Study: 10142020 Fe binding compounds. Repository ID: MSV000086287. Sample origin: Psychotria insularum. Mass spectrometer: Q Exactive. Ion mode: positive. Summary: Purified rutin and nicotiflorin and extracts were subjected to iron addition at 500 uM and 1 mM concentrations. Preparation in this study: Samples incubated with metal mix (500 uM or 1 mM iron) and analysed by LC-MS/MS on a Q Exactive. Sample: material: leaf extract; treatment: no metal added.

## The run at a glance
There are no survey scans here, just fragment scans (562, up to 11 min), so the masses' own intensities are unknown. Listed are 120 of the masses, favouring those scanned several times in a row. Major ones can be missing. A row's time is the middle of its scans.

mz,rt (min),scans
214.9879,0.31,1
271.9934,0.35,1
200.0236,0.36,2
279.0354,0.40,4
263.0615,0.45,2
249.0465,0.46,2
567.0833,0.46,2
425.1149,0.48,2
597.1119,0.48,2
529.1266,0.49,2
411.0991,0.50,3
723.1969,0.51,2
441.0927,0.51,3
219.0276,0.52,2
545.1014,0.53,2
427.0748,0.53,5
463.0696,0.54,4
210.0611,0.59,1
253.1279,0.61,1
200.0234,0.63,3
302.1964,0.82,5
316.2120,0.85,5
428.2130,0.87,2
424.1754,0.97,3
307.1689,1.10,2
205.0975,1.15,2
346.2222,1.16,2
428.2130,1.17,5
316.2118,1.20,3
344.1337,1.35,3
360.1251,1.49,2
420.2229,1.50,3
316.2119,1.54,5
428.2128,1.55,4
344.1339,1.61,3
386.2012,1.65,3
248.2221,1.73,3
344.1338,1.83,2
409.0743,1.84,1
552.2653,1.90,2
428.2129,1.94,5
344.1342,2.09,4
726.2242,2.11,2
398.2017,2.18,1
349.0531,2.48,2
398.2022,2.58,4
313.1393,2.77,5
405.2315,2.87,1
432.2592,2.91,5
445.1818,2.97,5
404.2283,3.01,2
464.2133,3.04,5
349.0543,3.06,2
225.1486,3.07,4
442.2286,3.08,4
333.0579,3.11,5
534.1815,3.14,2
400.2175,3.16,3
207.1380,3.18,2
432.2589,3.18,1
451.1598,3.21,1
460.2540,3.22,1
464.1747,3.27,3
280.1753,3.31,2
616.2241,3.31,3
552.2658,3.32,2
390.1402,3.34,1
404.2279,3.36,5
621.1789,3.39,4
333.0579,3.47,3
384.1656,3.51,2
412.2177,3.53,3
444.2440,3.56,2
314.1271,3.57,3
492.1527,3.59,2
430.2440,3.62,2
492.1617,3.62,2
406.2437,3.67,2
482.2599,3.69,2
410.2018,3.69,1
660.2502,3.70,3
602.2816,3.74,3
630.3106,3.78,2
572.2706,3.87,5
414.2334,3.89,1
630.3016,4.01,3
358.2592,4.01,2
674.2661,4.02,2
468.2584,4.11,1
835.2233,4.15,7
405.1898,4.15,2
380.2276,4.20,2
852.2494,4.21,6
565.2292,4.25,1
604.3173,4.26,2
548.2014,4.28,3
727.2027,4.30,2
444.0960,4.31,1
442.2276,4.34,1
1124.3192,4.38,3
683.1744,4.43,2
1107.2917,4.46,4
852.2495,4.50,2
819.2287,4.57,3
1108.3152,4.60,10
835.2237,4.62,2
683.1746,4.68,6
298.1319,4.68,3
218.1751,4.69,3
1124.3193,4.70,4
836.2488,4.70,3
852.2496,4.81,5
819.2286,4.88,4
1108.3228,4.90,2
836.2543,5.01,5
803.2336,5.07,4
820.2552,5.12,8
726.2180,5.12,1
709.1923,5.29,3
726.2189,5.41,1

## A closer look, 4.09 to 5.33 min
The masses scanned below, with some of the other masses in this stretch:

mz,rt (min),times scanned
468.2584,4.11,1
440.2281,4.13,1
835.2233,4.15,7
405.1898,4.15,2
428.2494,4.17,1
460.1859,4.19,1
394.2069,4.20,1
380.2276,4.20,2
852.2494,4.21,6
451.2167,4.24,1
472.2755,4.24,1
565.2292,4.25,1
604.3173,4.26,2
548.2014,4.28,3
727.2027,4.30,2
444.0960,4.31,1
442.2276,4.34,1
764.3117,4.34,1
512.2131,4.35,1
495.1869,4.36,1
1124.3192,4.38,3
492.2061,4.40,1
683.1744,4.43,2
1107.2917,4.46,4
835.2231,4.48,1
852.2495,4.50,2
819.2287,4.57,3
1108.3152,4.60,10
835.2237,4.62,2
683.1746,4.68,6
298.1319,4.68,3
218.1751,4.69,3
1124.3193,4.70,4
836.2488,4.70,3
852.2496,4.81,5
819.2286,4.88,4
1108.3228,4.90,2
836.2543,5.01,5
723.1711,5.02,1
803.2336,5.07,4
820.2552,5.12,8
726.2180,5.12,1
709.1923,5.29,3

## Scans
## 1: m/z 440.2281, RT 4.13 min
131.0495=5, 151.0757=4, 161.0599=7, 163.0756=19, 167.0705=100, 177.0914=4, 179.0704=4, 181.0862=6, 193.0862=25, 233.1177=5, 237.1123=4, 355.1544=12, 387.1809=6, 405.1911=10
[M+NH4]+ of C22H30O8; best candidate, uncertain: 5,5'-Dimethoxysecoisolariciresinol, COc1cc(CC(CO)C(CO)Cc2cc(OC)c(O)c(OC)c2)cc(OC)c1O. Estimated probability 0.54. Likely class: Dibenzylbutane lignans.
Structure candidates for C22H30O8 [M+NH4]+, most likely first: 5,5'-Dimethoxysecoisolariciresinol, COc1cc(CC(CO)C(CO)Cc2cc(OC)c(O)c(OC)c2)cc(OC)c1O 0.54; other 0.46

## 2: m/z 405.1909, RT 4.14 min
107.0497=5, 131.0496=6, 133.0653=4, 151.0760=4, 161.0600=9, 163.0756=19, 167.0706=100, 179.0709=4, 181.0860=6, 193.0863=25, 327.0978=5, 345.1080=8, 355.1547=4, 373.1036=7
Elutes with scan 1, and the two masses fit one molecule, C22H30O8, as [M+NH4]+ there and [M+H-H2O]+ here. So this ion is probably C22H29O7+.

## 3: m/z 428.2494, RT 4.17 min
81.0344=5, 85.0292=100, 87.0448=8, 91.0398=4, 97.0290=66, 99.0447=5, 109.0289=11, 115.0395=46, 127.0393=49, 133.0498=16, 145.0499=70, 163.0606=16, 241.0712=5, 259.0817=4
C18H38NO10+; most likely C18H34O10 as [M+NH4]+. No structure assigned. Estimated probability 1.00. Likely class: Fatty Acyls.

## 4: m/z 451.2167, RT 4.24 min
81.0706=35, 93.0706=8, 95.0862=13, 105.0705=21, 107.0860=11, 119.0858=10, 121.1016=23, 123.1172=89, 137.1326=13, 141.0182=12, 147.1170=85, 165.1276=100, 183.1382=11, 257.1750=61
Level 4: C20H35O11+.

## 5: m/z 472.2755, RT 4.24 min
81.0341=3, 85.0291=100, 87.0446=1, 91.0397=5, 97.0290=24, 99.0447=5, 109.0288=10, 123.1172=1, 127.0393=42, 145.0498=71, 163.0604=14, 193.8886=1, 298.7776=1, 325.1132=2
Assigned product ions: 163.0604 C6H11O5+, 145.0498 C6H9O4+, 127.0393 C6H7O3+, 109.0288 C6H5O2+, 97.0290 C5H5O2+, 85.0291 C4H5O2+. C20H42NO11+; most likely C20H38O11 as [M+NH4]+. No structure assigned. Estimated probability 0.99. Likely class: Fatty Acyls.
Structure candidates for C20H38O11 [M+NH4]+, most likely first: CCCCCCCCOC1OC(CO)C(OC2OC(CO)C(O)C(O)C2O)C(O)C1O 0.18; other 0.82

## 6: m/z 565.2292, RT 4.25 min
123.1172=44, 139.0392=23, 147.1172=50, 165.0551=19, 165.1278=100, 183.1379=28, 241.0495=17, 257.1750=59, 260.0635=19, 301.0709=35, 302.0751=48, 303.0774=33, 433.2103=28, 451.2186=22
Formula C32H31F3N2O4 ([M+H]+), rings plus double bonds: 17. No structure assigned.

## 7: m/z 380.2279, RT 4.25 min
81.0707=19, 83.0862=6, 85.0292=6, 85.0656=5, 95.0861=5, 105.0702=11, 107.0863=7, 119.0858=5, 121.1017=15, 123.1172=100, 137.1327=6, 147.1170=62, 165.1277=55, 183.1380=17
C17H34NO8+; most likely C17H30O8 as [M+NH4]+. No structure assigned. Estimated probability 0.99. Likely class: Fatty Acyls.
Structure candidates for C17H30O8 [M+NH4]+, most likely first: CC(CCCCCC1CCC(=O)O1)OC1OC(CO)C(O)C(O)C1O (in silico) 0.06; CCC(CCCC1CC1CC(=O)O)OC1OC(CO)C(O)C(O)C1O 0.04; other 0.90

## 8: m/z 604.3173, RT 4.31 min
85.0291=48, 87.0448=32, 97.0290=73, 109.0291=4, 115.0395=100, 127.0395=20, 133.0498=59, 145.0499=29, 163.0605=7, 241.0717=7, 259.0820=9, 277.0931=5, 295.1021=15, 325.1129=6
Assigned product ions: 133.0498 C5H9O4+, 115.0395 C5H7O3+, 97.0290 C5H5O2+, 85.0291 C4H5O2+. C25H50NO15+; most likely C25H46O15 as [M+NH4]+. No structure assigned. Estimated probability 0.99. Likely class: Fatty Acyls.

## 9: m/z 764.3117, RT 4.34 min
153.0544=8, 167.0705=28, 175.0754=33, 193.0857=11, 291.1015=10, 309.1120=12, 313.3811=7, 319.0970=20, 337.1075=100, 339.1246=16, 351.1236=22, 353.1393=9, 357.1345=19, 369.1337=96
Fragment formulas: 369.1337 C21H21O6+, 337.1075 C20H17O5+. C37H50NO16+; most likely C37H46O16 as [M+NH4]+. No structure assigned. Estimated probability 0.90.

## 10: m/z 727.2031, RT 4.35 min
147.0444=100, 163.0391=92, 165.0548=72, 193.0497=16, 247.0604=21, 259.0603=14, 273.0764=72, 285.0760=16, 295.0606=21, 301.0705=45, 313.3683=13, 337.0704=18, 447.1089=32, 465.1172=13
Fragment formulas: 273.0764 C15H13O5+, 163.0391 C9H7O3+, 147.0444 C9H7O2+. C39H35O14+; most likely C39H34O14 as [M+H]+. No structure assigned. Estimated probability 0.97.

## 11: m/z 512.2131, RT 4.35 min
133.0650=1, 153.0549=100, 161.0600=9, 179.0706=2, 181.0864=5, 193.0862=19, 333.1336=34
C24H34NO11+; most likely C24H30O11 as [M+NH4]+. No structure assigned. Estimated probability 0.98.

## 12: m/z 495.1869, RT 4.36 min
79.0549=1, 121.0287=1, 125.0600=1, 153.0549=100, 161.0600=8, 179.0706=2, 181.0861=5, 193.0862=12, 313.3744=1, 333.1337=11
Comes out with scan 11, and the two masses fit one molecule, C24H30O11, as [M+NH4]+ there and [M+H]+ here. The ion is then C24H31O11+.

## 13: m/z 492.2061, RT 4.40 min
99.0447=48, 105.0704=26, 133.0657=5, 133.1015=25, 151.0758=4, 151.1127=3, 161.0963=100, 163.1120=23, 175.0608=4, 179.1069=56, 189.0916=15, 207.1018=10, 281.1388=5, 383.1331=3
Assigned ions: 179.1069 C11H15O2+, 163.1120 C11H15O+, 161.0963 C11H13O+, 133.1015 C10H13+, 105.0704 C8H9+, 99.0447 C5H7O2+. C21H34NO12+; most likely C21H30O12 as [M+NH4]+. No structure assigned. Estimated probability 0.97.

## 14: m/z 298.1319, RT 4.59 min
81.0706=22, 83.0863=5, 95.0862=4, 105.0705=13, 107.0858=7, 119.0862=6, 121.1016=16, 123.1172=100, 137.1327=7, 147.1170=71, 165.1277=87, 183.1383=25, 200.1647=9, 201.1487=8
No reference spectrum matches. Candidate ion formulas, none certain: C14H21ClN3O2+, score 0.27. By mass alone: 147.1170 C11H15+, 123.1172 C9H15+, 121.1016 C9H13+, 105.0705 C8H9+, 81.0706 C6H9+.

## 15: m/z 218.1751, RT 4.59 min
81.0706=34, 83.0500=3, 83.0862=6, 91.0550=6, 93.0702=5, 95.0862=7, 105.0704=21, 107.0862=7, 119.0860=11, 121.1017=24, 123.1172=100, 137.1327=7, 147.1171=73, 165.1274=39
Fragments: 165.1274 C11H17O+, 147.1171 C11H15+, 123.1172 C9H15+, 81.0706 C6H9+. C11H24NO3+; most likely C11H20O3 as [M+NH4]+. No structure assigned. Estimated probability 0.97.
Structure candidates for C11H20O3 [M+NH4]+, most likely first: CC(O)CCCCCC1CCC(=O)O1 (in silico) 0.09; CC(C)(O)CCCCC1CCC(=O)O1 (in silico) 0.03; CCC(O)CCCCC1CCC(=O)O1 (in silico) 0.03; other 0.85

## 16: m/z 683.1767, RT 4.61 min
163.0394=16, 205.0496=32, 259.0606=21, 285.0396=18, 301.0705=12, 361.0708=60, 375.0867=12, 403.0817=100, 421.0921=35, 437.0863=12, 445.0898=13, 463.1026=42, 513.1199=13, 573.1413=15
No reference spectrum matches. Candidate ion formulas, none certain: C37H31O13+, score 0.56. Top candidate: [M+H]+ of C37H30O13. Under C37H31O13+: assigned product ions: 463.1026 C25H19O9+, 421.0921 C23H17O8+, 403.0817 C23H15O7+, 361.0708 C21H13O6+.

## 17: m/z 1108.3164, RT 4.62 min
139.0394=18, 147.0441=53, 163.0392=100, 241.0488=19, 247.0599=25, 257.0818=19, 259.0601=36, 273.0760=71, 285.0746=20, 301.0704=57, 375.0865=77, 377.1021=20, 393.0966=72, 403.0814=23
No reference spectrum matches. No confident formula. By mass alone: 139.0394 C7H7O3+.

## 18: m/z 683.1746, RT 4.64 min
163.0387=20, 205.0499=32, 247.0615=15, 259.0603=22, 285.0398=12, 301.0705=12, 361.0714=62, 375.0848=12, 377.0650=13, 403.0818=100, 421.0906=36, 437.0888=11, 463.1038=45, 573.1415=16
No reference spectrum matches. Candidate ion formulas, none certain: C35H32NaO13+, score 0.08.

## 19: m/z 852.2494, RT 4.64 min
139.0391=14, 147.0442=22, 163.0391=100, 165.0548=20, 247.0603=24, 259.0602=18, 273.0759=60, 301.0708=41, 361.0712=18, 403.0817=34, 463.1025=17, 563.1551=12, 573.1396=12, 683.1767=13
C45H42NO16+; most likely C45H38O16 as [M+NH4]+. No structure assigned. Estimated probability 0.98. Likely class: Flavonoids.
Structure candidates for C45H38O16 [M+NH4]+, most likely first: Fisetinidol-(4beta->8)-catechin-(6->4beta)-ent-fisetinidol, Oc1ccc2c(c1)OC(c1ccc(O)c(O)c1)C(O)C2c1c(O)c2c(c(C3c4ccc(O)cc4OC(c4ccc(O)c(O)c4)C3O)c1O)OC(c1ccc(O)c(O)c1)C(O)C2 0.19; Oc1ccc(C2c3c(O)c(C4c5ccc(O)cc5OC(c5ccc(O)c(O)c5)C4O)c4c(c3OC(c3ccc(O)c(O)c3)C2O)CC(O)C(c2ccc(O)c(O)c2)O4)c(O)c1 0.10; Oc1ccc(C2c3c4c(c(O)c(C5c6ccc(O)cc6OC(c6ccc(O)c(O)c6)C5O)c3OC(c3ccc(O)c(O)c3)C2O)CC(O)C(c2ccc(O)c(O)c2)O4)c(O)c1 0.03; other 0.68

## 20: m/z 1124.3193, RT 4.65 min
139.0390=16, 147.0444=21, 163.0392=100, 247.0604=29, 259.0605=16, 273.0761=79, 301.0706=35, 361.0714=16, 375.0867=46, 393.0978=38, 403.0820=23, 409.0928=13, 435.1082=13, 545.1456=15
C60H54NO21+; most likely C60H50O21 as [M+NH4]+. No structure assigned. Estimated probability 0.80. Likely class: Flavonoids.
Structure candidates for C60H50O21 [M+NH4]+, most likely first: Oc1ccc2c(c1)OC(c1ccc(O)c(O)c1)C(O)C2c1cc2c(cc1O)OC(c1ccc(O)c(O)c1)C(O)C2c1c(O)c(C2c3ccc(O)cc3OC(c3ccc(O)c(O)c3)C2O)c(O)c2c1OC(c1ccc(O)c(O)c1)C(O)C2 0.14; Oc1ccc2c(c1)OC(c1ccc(O)c(O)c1)C(O)C2c1cc2c(cc1O)OC(c1ccc(O)c(O)c1)C(O)C2c1cc2c(cc1O)OC(c1ccc(O)c(O)c1)C(O)C2c1c(O)cc2c(c1O)CC(O)C(c1ccc(O)c(O)c1)O2 0.07; Oc1ccc2c(c1)OC(c1ccc(O)c(O)c1)C(O)C2c1cc2c(cc1O)OC(c1ccc(O)c(O)c1)C(O)C2c1c(O)c2c(c(C3c4ccc(O)cc4OC(c4ccc(O)c(O)c4)C3O)c1O)OC(c1ccc(O)c(O)c1)C(O)C2 0.04; other 0.75

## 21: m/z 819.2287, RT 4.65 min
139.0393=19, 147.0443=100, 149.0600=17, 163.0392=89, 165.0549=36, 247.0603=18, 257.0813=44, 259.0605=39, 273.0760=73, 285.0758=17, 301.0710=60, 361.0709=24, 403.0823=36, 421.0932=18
Assigned product ions: 273.0760 C15H13O5+, 163.0392 C9H7O3+, 147.0443 C9H7O2+. C45H39O15+; most likely C45H38O15 as [M+H]+. No structure assigned. Estimated probability 0.99. Likely class: Flavonoids.
Structure candidates for C45H38O15 [M+H]+, most likely first: Oc1ccc(C2c3c(O)c(C4CC(c5ccc(O)c(O)c5)Oc5cc(O)ccc54)c4c(c3OC(c3ccc(O)c(O)c3)C2O)CC(O)C(c2ccc(O)c(O)c2)O4)c(O)c1 (in silico) 0.07; Oc1ccc(C2c3c4c(c(O)c(C5CC(c6ccc(O)c(O)c6)Oc6cc(O)ccc65)c3OC(c3ccc(O)c(O)c3)C2O)CC(O)C(c2ccc(O)c(O)c2)O4)c(O)c1 (in silico) 0.03; other 0.90

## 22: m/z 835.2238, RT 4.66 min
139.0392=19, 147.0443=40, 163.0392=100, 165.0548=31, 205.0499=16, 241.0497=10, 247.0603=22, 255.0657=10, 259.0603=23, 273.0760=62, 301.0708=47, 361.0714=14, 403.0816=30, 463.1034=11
C45H39O16+; most likely C45H38O16 as [M+H]+. No structure assigned. Estimated probability 0.99. Likely class: Flavonoids.
Structure candidates for C45H38O16 [M+H]+, most likely first: Fisetinidol-(4beta->8)-catechin-(6->4beta)-ent-fisetinidol, Oc1ccc2c(c1)OC(c1ccc(O)c(O)c1)C(O)C2c1c(O)c2c(c(C3c4ccc(O)cc4OC(c4ccc(O)c(O)c4)C3O)c1O)OC(c1ccc(O)c(O)c1)C(O)C2 0.14; Oc1ccc(C2c3c(O)c(C4c5ccc(O)cc5OC(c5ccc(O)c(O)c5)C4O)c4c(c3OC(c3ccc(O)c(O)c3)C2O)CC(O)C(c2ccc(O)c(O)c2)O4)c(O)c1 0.07; Oc1ccc(C2c3c4c(c(O)c(C5c6ccc(O)cc6OC(c6ccc(O)c(O)c6)C5O)c3OC(c3ccc(O)c(O)c3)C2O)CC(O)C(c2ccc(O)c(O)c2)O4)c(O)c1 0.04; other 0.75

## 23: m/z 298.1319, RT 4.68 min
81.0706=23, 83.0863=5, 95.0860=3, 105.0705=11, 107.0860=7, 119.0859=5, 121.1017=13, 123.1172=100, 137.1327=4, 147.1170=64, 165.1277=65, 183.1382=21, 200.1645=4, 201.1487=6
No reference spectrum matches. Candidate ion formulas, none certain: C14H21ClN3O2+, score 0.31; C11H24NO6S+, score 0.10. By mass alone: 147.1170 C11H15+, 123.1172 C9H15+, 121.1017 C9H13+, 105.0705 C8H9+, 81.0706 C6H9+.

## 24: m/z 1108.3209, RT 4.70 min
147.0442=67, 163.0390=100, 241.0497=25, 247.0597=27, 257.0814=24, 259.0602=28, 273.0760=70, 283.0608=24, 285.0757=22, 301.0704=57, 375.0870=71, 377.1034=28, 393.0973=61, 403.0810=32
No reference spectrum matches. No confident formula.

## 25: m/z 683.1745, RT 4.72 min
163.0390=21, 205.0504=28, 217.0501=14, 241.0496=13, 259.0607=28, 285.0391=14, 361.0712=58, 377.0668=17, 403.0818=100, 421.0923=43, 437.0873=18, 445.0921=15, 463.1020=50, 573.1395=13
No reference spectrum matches. Candidate ion formulas, none certain: C30H36O16P+, score 0.44; C37H31O13+, score 0.08.

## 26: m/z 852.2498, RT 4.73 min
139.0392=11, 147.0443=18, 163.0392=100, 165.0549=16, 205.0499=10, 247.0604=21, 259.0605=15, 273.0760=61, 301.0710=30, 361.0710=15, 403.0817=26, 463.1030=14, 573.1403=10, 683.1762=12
C45H42NO16+; most likely C45H38O16 as [M+NH4]+. No structure assigned. Estimated probability 0.98. Likely class: Flavonoids.
Structure candidates for C45H38O16 [M+NH4]+, most likely first: Fisetinidol-(4beta->8)-catechin-(6->4beta)-ent-fisetinidol, Oc1ccc2c(c1)OC(c1ccc(O)c(O)c1)C(O)C2c1c(O)c2c(c(C3c4ccc(O)cc4OC(c4ccc(O)c(O)c4)C3O)c1O)OC(c1ccc(O)c(O)c1)C(O)C2 0.19; Oc1ccc(C2c3c(O)c(C4c5ccc(O)cc5OC(c5ccc(O)c(O)c5)C4O)c4c(c3OC(c3ccc(O)c(O)c3)C2O)CC(O)C(c2ccc(O)c(O)c2)O4)c(O)c1 0.10; Oc1ccc(C2c3c4c(c(O)c(C5c6ccc(O)cc6OC(c6ccc(O)c(O)c6)C5O)c3OC(c3ccc(O)c(O)c3)C2O)CC(O)C(c2ccc(O)c(O)c2)O4)c(O)c1 0.03; other 0.68

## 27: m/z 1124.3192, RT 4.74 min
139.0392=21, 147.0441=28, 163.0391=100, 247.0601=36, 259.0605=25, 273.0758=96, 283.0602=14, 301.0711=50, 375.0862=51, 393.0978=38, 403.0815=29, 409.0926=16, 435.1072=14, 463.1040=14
C60H54NO21+; most likely C60H50O21 as [M+NH4]+. No structure assigned. Estimated probability 0.80. Likely class: Flavonoids.
Structure candidates for C60H50O21 [M+NH4]+, most likely first: Oc1ccc2c(c1)OC(c1ccc(O)c(O)c1)C(O)C2c1cc2c(cc1O)OC(c1ccc(O)c(O)c1)C(O)C2c1c(O)c(C2c3ccc(O)cc3OC(c3ccc(O)c(O)c3)C2O)c(O)c2c1OC(c1ccc(O)c(O)c1)C(O)C2 0.14; Oc1ccc2c(c1)OC(c1ccc(O)c(O)c1)C(O)C2c1cc2c(cc1O)OC(c1ccc(O)c(O)c1)C(O)C2c1cc2c(cc1O)OC(c1ccc(O)c(O)c1)C(O)C2c1c(O)cc2c(c1O)CC(O)C(c1ccc(O)c(O)c1)O2 0.07; Oc1ccc2c(c1)OC(c1ccc(O)c(O)c1)C(O)C2c1cc2c(cc1O)OC(c1ccc(O)c(O)c1)C(O)C2c1c(O)c2c(c(C3c4ccc(O)cc4OC(c4ccc(O)c(O)c4)C3O)c1O)OC(c1ccc(O)c(O)c1)C(O)C2 0.04; other 0.75

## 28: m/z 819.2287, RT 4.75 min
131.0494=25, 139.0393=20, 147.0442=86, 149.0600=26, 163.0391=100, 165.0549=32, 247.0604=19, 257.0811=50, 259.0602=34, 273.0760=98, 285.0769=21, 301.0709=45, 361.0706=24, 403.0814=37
Fragments: 403.0814 C23H15O7+, 301.0709 C16H13O6+, 273.0760 C15H13O5+, 257.0811 C15H13O4+, 163.0391 C9H7O3+, 147.0442 C9H7O2+. C45H39O15+; most likely C45H38O15 as [M+H]+. No structure assigned. Estimated probability 0.99. Likely class: Flavonoids.
Structure candidates for C45H38O15 [M+H]+, most likely first: Oc1ccc(C2c3c(O)c(C4CC(c5ccc(O)c(O)c5)Oc5cc(O)ccc54)c4c(c3OC(c3ccc(O)c(O)c3)C2O)CC(O)C(c2ccc(O)c(O)c2)O4)c(O)c1 (in silico) 0.07; Oc1ccc(C2c3c4c(c(O)c(C5CC(c6ccc(O)c(O)c6)Oc6cc(O)ccc65)c3OC(c3ccc(O)c(O)c3)C2O)CC(O)C(c2ccc(O)c(O)c2)O4)c(O)c1 (in silico) 0.03; other 0.90

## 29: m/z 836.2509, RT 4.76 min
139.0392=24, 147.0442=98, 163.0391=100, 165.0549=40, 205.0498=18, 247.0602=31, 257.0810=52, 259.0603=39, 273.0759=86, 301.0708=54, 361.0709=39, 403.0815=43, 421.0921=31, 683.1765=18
Assigned ions: 163.0391 C9H7O3+, 147.0442 C9H7O2+. C45H42NO15+; most likely C45H38O15 as [M+NH4]+. No structure assigned. Estimated probability 0.98. Likely class: Flavonoids.
Structure candidates for C45H38O15 [M+NH4]+, most likely first: Oc1ccc(C2c3c(O)c(C4CC(c5ccc(O)c(O)c5)Oc5cc(O)ccc54)c4c(c3OC(c3ccc(O)c(O)c3)C2O)CC(O)C(c2ccc(O)c(O)c2)O4)c(O)c1 (in silico) 0.07; Oc1ccc(C2c3c4c(c(O)c(C5CC(c6ccc(O)c(O)c6)Oc6cc(O)ccc65)c3OC(c3ccc(O)c(O)c3)C2O)CC(O)C(c2ccc(O)c(O)c2)O4)c(O)c1 (in silico) 0.04; other 0.89

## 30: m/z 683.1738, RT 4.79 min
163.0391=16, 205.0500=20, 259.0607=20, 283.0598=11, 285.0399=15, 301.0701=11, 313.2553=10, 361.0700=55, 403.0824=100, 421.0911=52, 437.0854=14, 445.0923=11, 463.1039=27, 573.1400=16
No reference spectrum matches. Candidate ion formulas, none certain: C35H32NaO13+, score 0.20.

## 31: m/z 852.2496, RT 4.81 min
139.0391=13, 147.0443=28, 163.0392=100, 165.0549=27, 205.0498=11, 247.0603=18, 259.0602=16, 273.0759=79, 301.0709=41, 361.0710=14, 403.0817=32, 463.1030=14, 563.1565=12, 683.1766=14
Assigned ions: 273.0759 C15H13O5+, 163.0392 C9H7O3+. C45H42NO16+; most likely C45H38O16 as [M+NH4]+. No structure assigned. Estimated probability 0.98. Likely class: Flavonoids.
Structure candidates for C45H38O16 [M+NH4]+, most likely first: Fisetinidol-(4beta->8)-catechin-(6->4beta)-ent-fisetinidol, Oc1ccc2c(c1)OC(c1ccc(O)c(O)c1)C(O)C2c1c(O)c2c(c(C3c4ccc(O)cc4OC(c4ccc(O)c(O)c4)C3O)c1O)OC(c1ccc(O)c(O)c1)C(O)C2 0.19; Oc1ccc(C2c3c(O)c(C4c5ccc(O)cc5OC(c5ccc(O)c(O)c5)C4O)c4c(c3OC(c3ccc(O)c(O)c3)C2O)CC(O)C(c2ccc(O)c(O)c2)O4)c(O)c1 0.10; Oc1ccc(C2c3c4c(c(O)c(C5c6ccc(O)cc6OC(c6ccc(O)c(O)c6)C5O)c3OC(c3ccc(O)c(O)c3)C2O)CC(O)C(c2ccc(O)c(O)c2)O4)c(O)c1 0.03; other 0.68

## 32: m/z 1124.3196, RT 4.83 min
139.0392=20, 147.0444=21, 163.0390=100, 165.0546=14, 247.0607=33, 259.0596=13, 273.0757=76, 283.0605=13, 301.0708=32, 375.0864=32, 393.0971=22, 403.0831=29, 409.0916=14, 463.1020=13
Fragment formulas: 301.0708 C16H13O6+, 273.0757 C15H13O5+, 247.0607 C13H11O5+, 163.0390 C9H7O3+. C60H54NO21+; most likely C60H50O21 as [M+NH4]+. No structure assigned. Estimated probability 0.79. Likely class: Flavonoids.
Structure candidates for C60H50O21 [M+NH4]+, most likely first: Oc1ccc2c(c1)OC(c1ccc(O)c(O)c1)C(O)C2c1cc2c(cc1O)OC(c1ccc(O)c(O)c1)C(O)C2c1c(O)c(C2c3ccc(O)cc3OC(c3ccc(O)c(O)c3)C2O)c(O)c2c1OC(c1ccc(O)c(O)c1)C(O)C2 0.14; Oc1ccc2c(c1)OC(c1ccc(O)c(O)c1)C(O)C2c1cc2c(cc1O)OC(c1ccc(O)c(O)c1)C(O)C2c1cc2c(cc1O)OC(c1ccc(O)c(O)c1)C(O)C2c1c(O)cc2c(c1O)CC(O)C(c1ccc(O)c(O)c1)O2 0.07; Oc1ccc2c(c1)OC(c1ccc(O)c(O)c1)C(O)C2c1cc2c(cc1O)OC(c1ccc(O)c(O)c1)C(O)C2c1c(O)c2c(c(C3c4ccc(O)cc4OC(c4ccc(O)c(O)c4)C3O)c1O)OC(c1ccc(O)c(O)c1)C(O)C2 0.04; other 0.75

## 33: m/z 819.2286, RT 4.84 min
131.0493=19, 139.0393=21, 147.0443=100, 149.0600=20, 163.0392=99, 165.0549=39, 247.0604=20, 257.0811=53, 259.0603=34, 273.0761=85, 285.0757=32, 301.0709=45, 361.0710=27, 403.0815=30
C45H39O15+; most likely C45H38O15 as [M+H]+. No structure assigned. Estimated probability 0.99. Likely class: Flavonoids.
Structure candidates for C45H38O15 [M+H]+, most likely first: Oc1ccc(C2c3c(O)c(C4CC(c5ccc(O)c(O)c5)Oc5cc(O)ccc54)c4c(c3OC(c3ccc(O)c(O)c3)C2O)CC(O)C(c2ccc(O)c(O)c2)O4)c(O)c1 (in silico) 0.07; Oc1ccc(C2c3c4c(c(O)c(C5CC(c6ccc(O)c(O)c6)Oc6cc(O)ccc65)c3OC(c3ccc(O)c(O)c3)C2O)CC(O)C(c2ccc(O)c(O)c2)O4)c(O)c1 (in silico) 0.03; other 0.90

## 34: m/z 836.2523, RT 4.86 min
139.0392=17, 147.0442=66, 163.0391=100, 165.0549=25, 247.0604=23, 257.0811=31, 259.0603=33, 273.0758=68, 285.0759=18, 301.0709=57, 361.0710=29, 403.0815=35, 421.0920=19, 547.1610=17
C45H42NO15+; most likely C45H38O15 as [M+NH4]+. No structure assigned. Estimated probability 0.98. Likely class: Flavonoids.
Structure candidates for C45H38O15 [M+NH4]+, most likely first: Oc1ccc(C2c3c(O)c(C4CC(c5ccc(O)c(O)c5)Oc5cc(O)ccc54)c4c(c3OC(c3ccc(O)c(O)c3)C2O)CC(O)C(c2ccc(O)c(O)c2)O4)c(O)c1 (in silico) 0.07; Oc1ccc(C2c3c4c(c(O)c(C5CC(c6ccc(O)c(O)c6)Oc6cc(O)ccc65)c3OC(c3ccc(O)c(O)c3)C2O)CC(O)C(c2ccc(O)c(O)c2)O4)c(O)c1 (in silico) 0.04; other 0.89

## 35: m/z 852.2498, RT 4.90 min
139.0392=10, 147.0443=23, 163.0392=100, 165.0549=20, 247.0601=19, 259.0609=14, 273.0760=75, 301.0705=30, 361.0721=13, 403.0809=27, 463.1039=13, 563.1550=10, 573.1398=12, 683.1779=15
C45H42NO16+; most likely C45H38O16 as [M+NH4]+. No structure assigned. Estimated probability 0.98. Likely class: Flavonoids.
Structure candidates for C45H38O16 [M+NH4]+, most likely first: Fisetinidol-(4beta->8)-catechin-(6->4beta)-ent-fisetinidol, Oc1ccc2c(c1)OC(c1ccc(O)c(O)c1)C(O)C2c1c(O)c2c(c(C3c4ccc(O)cc4OC(c4ccc(O)c(O)c4)C3O)c1O)OC(c1ccc(O)c(O)c1)C(O)C2 0.19; Oc1ccc(C2c3c(O)c(C4c5ccc(O)cc5OC(c5ccc(O)c(O)c5)C4O)c4c(c3OC(c3ccc(O)c(O)c3)C2O)CC(O)C(c2ccc(O)c(O)c2)O4)c(O)c1 0.10; Oc1ccc(C2c3c4c(c(O)c(C5c6ccc(O)cc6OC(c6ccc(O)c(O)c6)C5O)c3OC(c3ccc(O)c(O)c3)C2O)CC(O)C(c2ccc(O)c(O)c2)O4)c(O)c1 0.03; other 0.68

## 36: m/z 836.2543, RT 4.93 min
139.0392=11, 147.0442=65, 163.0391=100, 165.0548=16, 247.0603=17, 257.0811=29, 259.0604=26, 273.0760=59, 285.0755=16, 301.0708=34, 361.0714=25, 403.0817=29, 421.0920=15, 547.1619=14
Assigned product ions: 403.0817 C23H15O7+, 301.0708 C16H13O6+, 273.0760 C15H13O5+, 257.0811 C15H13O4+, 163.0391 C9H7O3+, 147.0442 C9H7O2+. C45H42NO15+; most likely C45H38O15 as [M+NH4]+. No structure assigned. Estimated probability 0.98. Likely class: Flavonoids.
Structure candidates for C45H38O15 [M+NH4]+, most likely first: Oc1ccc(C2c3c(O)c(C4CC(c5ccc(O)c(O)c5)Oc5cc(O)ccc54)c4c(c3OC(c3ccc(O)c(O)c3)C2O)CC(O)C(c2ccc(O)c(O)c2)O4)c(O)c1 (in silico) 0.07; Oc1ccc(C2c3c4c(c(O)c(C5CC(c6ccc(O)c(O)c6)Oc6cc(O)ccc65)c3OC(c3ccc(O)c(O)c3)C2O)CC(O)C(c2ccc(O)c(O)c2)O4)c(O)c1 (in silico) 0.04; other 0.89

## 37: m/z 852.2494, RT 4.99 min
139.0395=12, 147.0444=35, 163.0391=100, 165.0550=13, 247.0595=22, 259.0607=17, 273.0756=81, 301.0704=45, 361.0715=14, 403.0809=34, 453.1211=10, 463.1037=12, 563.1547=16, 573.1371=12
C45H42NO16+; most likely C45H38O16 as [M+NH4]+. No structure assigned. Estimated probability 0.98. Likely class: Flavonoids.
Structure candidates for C45H38O16 [M+NH4]+, most likely first: Fisetinidol-(4beta->8)-catechin-(6->4beta)-ent-fisetinidol, Oc1ccc2c(c1)OC(c1ccc(O)c(O)c1)C(O)C2c1c(O)c2c(c(C3c4ccc(O)cc4OC(c4ccc(O)c(O)c4)C3O)c1O)OC(c1ccc(O)c(O)c1)C(O)C2 0.19; Oc1ccc(C2c3c(O)c(C4c5ccc(O)cc5OC(c5ccc(O)c(O)c5)C4O)c4c(c3OC(c3ccc(O)c(O)c3)C2O)CC(O)C(c2ccc(O)c(O)c2)O4)c(O)c1 0.10; Oc1ccc(C2c3c4c(c(O)c(C5c6ccc(O)cc6OC(c6ccc(O)c(O)c6)C5O)c3OC(c3ccc(O)c(O)c3)C2O)CC(O)C(c2ccc(O)c(O)c2)O4)c(O)c1 0.03; other 0.68

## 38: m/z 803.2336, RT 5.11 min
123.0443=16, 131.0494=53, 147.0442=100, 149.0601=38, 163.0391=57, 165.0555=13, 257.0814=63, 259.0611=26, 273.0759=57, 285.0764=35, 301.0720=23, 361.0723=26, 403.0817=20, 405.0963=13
C45H39O14+; most likely C45H38O14 as [M+H]+. No structure assigned. Estimated probability 0.97.

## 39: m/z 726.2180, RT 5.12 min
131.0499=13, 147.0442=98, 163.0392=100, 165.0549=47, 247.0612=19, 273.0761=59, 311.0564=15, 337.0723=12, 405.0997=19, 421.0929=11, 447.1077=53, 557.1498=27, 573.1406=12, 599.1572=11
Assigned ions: 163.0392 C9H7O3+, 147.0442 C9H7O2+. Composition C39H36NO13+; not identified further. Estimated probability 1.00. Likely class: Flavonoids.

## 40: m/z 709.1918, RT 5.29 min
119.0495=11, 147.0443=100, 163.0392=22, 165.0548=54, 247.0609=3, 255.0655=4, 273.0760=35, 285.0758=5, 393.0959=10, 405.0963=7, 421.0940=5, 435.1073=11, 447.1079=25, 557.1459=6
C39H33O13+; most likely C39H32O13 as [M+H]+. No structure assigned. Estimated probability 0.97. Likely class: Flavonoids.
Structure candidates for C39H32O13 [M+H]+, most likely first: O=C(C=Cc1ccc(O)cc1)OC1C(c2ccc(O)c(O)c2)Oc2cc(O)ccc2C1c1c(O)cc(O)c2c1OC(c1ccc(O)c(O)c1)C(O)C2 (in silico) 0.06; O=C(C=Cc1ccc(O)cc1)OC1C(c2ccc(O)c(O)c2)Oc2cc(O)ccc2C1c1c(O)cc2c(c1O)CC(O)C(c1ccc(O)c(O)c1)O2 (in silico) 0.05; other 0.89

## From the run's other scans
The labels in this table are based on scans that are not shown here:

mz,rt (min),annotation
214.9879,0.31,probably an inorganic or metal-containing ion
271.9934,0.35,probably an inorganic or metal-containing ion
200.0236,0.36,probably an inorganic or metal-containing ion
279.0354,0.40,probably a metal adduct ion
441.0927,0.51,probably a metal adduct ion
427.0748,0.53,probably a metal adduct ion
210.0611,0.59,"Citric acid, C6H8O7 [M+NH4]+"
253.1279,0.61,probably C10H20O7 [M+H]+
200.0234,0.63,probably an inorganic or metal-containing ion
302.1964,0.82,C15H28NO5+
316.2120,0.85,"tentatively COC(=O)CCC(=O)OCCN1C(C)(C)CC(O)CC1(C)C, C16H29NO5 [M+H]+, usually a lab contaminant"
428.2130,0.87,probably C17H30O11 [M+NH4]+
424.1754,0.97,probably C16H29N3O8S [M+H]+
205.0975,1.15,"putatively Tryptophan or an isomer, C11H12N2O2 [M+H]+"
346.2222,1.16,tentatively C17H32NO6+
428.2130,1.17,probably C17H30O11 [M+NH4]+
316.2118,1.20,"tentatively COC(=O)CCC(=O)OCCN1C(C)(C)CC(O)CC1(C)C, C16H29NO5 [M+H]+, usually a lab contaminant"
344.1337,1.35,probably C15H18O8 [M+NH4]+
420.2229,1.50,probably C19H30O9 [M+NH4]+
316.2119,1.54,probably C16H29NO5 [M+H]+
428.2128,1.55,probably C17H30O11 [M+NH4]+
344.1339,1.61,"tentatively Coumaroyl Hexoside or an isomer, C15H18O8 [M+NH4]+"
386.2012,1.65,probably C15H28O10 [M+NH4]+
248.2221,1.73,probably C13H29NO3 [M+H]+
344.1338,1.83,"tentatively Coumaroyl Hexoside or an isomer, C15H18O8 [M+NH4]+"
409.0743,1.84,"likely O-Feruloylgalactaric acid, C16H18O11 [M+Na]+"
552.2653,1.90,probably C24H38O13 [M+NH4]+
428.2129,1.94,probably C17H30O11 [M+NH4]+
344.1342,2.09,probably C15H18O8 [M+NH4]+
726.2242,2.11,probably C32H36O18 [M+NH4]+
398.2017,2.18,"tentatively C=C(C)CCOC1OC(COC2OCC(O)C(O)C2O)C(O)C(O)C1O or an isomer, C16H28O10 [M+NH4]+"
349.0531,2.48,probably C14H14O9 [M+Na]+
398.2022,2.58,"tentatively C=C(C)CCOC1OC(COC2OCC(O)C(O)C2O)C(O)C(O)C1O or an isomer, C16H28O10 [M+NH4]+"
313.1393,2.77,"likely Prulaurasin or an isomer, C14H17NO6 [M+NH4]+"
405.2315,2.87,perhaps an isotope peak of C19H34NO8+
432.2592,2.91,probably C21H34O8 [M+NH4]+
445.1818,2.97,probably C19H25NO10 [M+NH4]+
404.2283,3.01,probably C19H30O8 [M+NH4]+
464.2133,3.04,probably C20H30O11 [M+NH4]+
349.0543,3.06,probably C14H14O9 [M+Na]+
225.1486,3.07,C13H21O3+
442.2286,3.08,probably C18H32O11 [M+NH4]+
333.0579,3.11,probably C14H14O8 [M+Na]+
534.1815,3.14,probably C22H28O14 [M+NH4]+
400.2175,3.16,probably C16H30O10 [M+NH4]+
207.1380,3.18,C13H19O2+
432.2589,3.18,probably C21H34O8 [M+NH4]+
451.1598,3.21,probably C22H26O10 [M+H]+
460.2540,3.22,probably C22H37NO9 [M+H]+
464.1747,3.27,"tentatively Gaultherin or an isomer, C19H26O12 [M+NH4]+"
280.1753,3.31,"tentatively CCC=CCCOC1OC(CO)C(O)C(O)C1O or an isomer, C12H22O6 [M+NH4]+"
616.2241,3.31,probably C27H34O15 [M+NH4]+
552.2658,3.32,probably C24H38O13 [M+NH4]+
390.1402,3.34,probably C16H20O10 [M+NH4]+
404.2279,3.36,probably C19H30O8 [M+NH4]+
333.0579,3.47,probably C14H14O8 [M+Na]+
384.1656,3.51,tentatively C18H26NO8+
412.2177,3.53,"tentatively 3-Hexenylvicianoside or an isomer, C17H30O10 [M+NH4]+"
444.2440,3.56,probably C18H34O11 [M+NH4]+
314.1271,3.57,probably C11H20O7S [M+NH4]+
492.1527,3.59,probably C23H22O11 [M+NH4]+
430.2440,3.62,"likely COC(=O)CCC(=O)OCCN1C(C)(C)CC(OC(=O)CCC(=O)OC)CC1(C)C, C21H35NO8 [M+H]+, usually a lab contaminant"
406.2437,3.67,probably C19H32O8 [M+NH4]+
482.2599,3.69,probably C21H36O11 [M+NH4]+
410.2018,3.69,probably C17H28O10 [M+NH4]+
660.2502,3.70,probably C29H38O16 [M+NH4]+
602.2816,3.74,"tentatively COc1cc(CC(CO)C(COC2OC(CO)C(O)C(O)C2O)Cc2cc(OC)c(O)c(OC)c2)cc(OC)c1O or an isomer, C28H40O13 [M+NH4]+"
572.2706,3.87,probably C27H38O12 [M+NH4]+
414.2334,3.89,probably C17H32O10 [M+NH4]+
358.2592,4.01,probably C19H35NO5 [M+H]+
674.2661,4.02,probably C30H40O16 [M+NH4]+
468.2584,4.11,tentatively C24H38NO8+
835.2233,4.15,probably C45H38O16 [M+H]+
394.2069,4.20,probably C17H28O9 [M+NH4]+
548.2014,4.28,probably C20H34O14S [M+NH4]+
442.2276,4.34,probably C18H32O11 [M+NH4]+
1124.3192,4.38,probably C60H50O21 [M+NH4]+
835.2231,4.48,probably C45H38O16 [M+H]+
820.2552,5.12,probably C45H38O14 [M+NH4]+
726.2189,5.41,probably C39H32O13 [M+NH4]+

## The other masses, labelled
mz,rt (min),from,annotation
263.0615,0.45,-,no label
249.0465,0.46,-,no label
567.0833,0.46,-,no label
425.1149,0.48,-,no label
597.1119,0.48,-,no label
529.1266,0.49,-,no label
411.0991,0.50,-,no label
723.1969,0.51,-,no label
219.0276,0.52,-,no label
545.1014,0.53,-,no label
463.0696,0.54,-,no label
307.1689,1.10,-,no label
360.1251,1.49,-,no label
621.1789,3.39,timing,probably [M+Na]+ of the molecule that gives 616.2241 (C27H34O15)
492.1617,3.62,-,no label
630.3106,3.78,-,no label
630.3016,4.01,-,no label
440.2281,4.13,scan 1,"tentatively 5,5'-Dimethoxysecoisolariciresinol, C22H30O8 [M+NH4]+"
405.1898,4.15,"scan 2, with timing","probably [M+H-H2O]+ of the molecule that gives 440.2281 (tentatively 5,5'-Dimethoxysecoisolariciresinol)"
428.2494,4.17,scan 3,probably C18H34O10 [M+NH4]+
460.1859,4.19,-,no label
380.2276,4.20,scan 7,probably C17H30O8 [M+NH4]+
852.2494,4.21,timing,probably [M+NH4]+ of the molecule that gives 835.2233 (C45H38O16)
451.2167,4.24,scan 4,C20H35O11+
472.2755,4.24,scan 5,probably C20H38O11 [M+NH4]+
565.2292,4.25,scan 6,probably C32H31F3N2O4 [M+H]+
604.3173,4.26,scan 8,probably C25H46O15 [M+NH4]+
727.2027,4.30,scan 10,probably C39H34O14 [M+H]+
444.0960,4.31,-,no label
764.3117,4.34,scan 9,probably C37H46O16 [M+NH4]+
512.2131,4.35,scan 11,probably C24H30O11 [M+NH4]+
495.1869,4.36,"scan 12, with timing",probably [M+H]+ of the molecule that gives 512.2131 (C24H30O11)
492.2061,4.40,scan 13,probably C21H30O12 [M+NH4]+
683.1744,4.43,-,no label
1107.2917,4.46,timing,probably [M+H]+ of the molecule that gives 1124.3192 (C60H50O21)
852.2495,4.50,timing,probably [M+NH4]+ of the molecule that gives 835.2231 (C45H38O16)
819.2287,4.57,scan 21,probably C45H38O15 [M+H]+
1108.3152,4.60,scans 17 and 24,no label
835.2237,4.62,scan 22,probably C45H38O16 [M+H]+
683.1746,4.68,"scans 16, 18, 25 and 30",no label
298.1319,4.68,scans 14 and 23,no label
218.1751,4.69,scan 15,probably C11H20O3 [M+NH4]+
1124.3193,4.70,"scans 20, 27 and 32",probably C60H50O21 [M+NH4]+
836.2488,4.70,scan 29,probably C45H38O15 [M+NH4]+
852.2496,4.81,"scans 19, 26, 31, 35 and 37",probably C45H38O16 [M+NH4]+
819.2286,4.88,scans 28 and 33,probably C45H38O15 [M+H]+
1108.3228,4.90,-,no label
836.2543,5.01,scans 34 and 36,probably C45H38O15 [M+NH4]+
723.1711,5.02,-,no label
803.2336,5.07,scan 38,probably C45H38O14 [M+H]+
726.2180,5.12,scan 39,C39H36NO13+
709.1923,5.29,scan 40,probably C39H32O13 [M+H]+

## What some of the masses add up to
- At 3.31 min, 2 masses probably come from one molecule, C27H34O15: 616.2241 [M+NH4]+ and 621.1789 [M+Na]+.
- At 4.13 min, 2 masses probably come from one molecule, tentatively 5,5'-Dimethoxysecoisolariciresinol (C22H30O8): 440.2281 [M+NH4]+ and 405.1898 [M+H-H2O]+.
- At 4.15 min, 2 masses probably come from one molecule, C45H38O16: 835.2233 [M+H]+ and 852.2494 [M+NH4]+.
- At 4.35 min, 2 masses probably come from one molecule, C24H30O11: 512.2131 [M+NH4]+ and 495.1869 [M+H]+.
- At 4.38 min, 2 masses probably come from one molecule, C60H50O21: 1124.3192 [M+NH4]+ and 1107.2917 [M+H]+.
- At 4.48 min, 2 masses probably come from one molecule, C45H38O16: 835.2231 [M+H]+ and 852.2495 [M+NH4]+.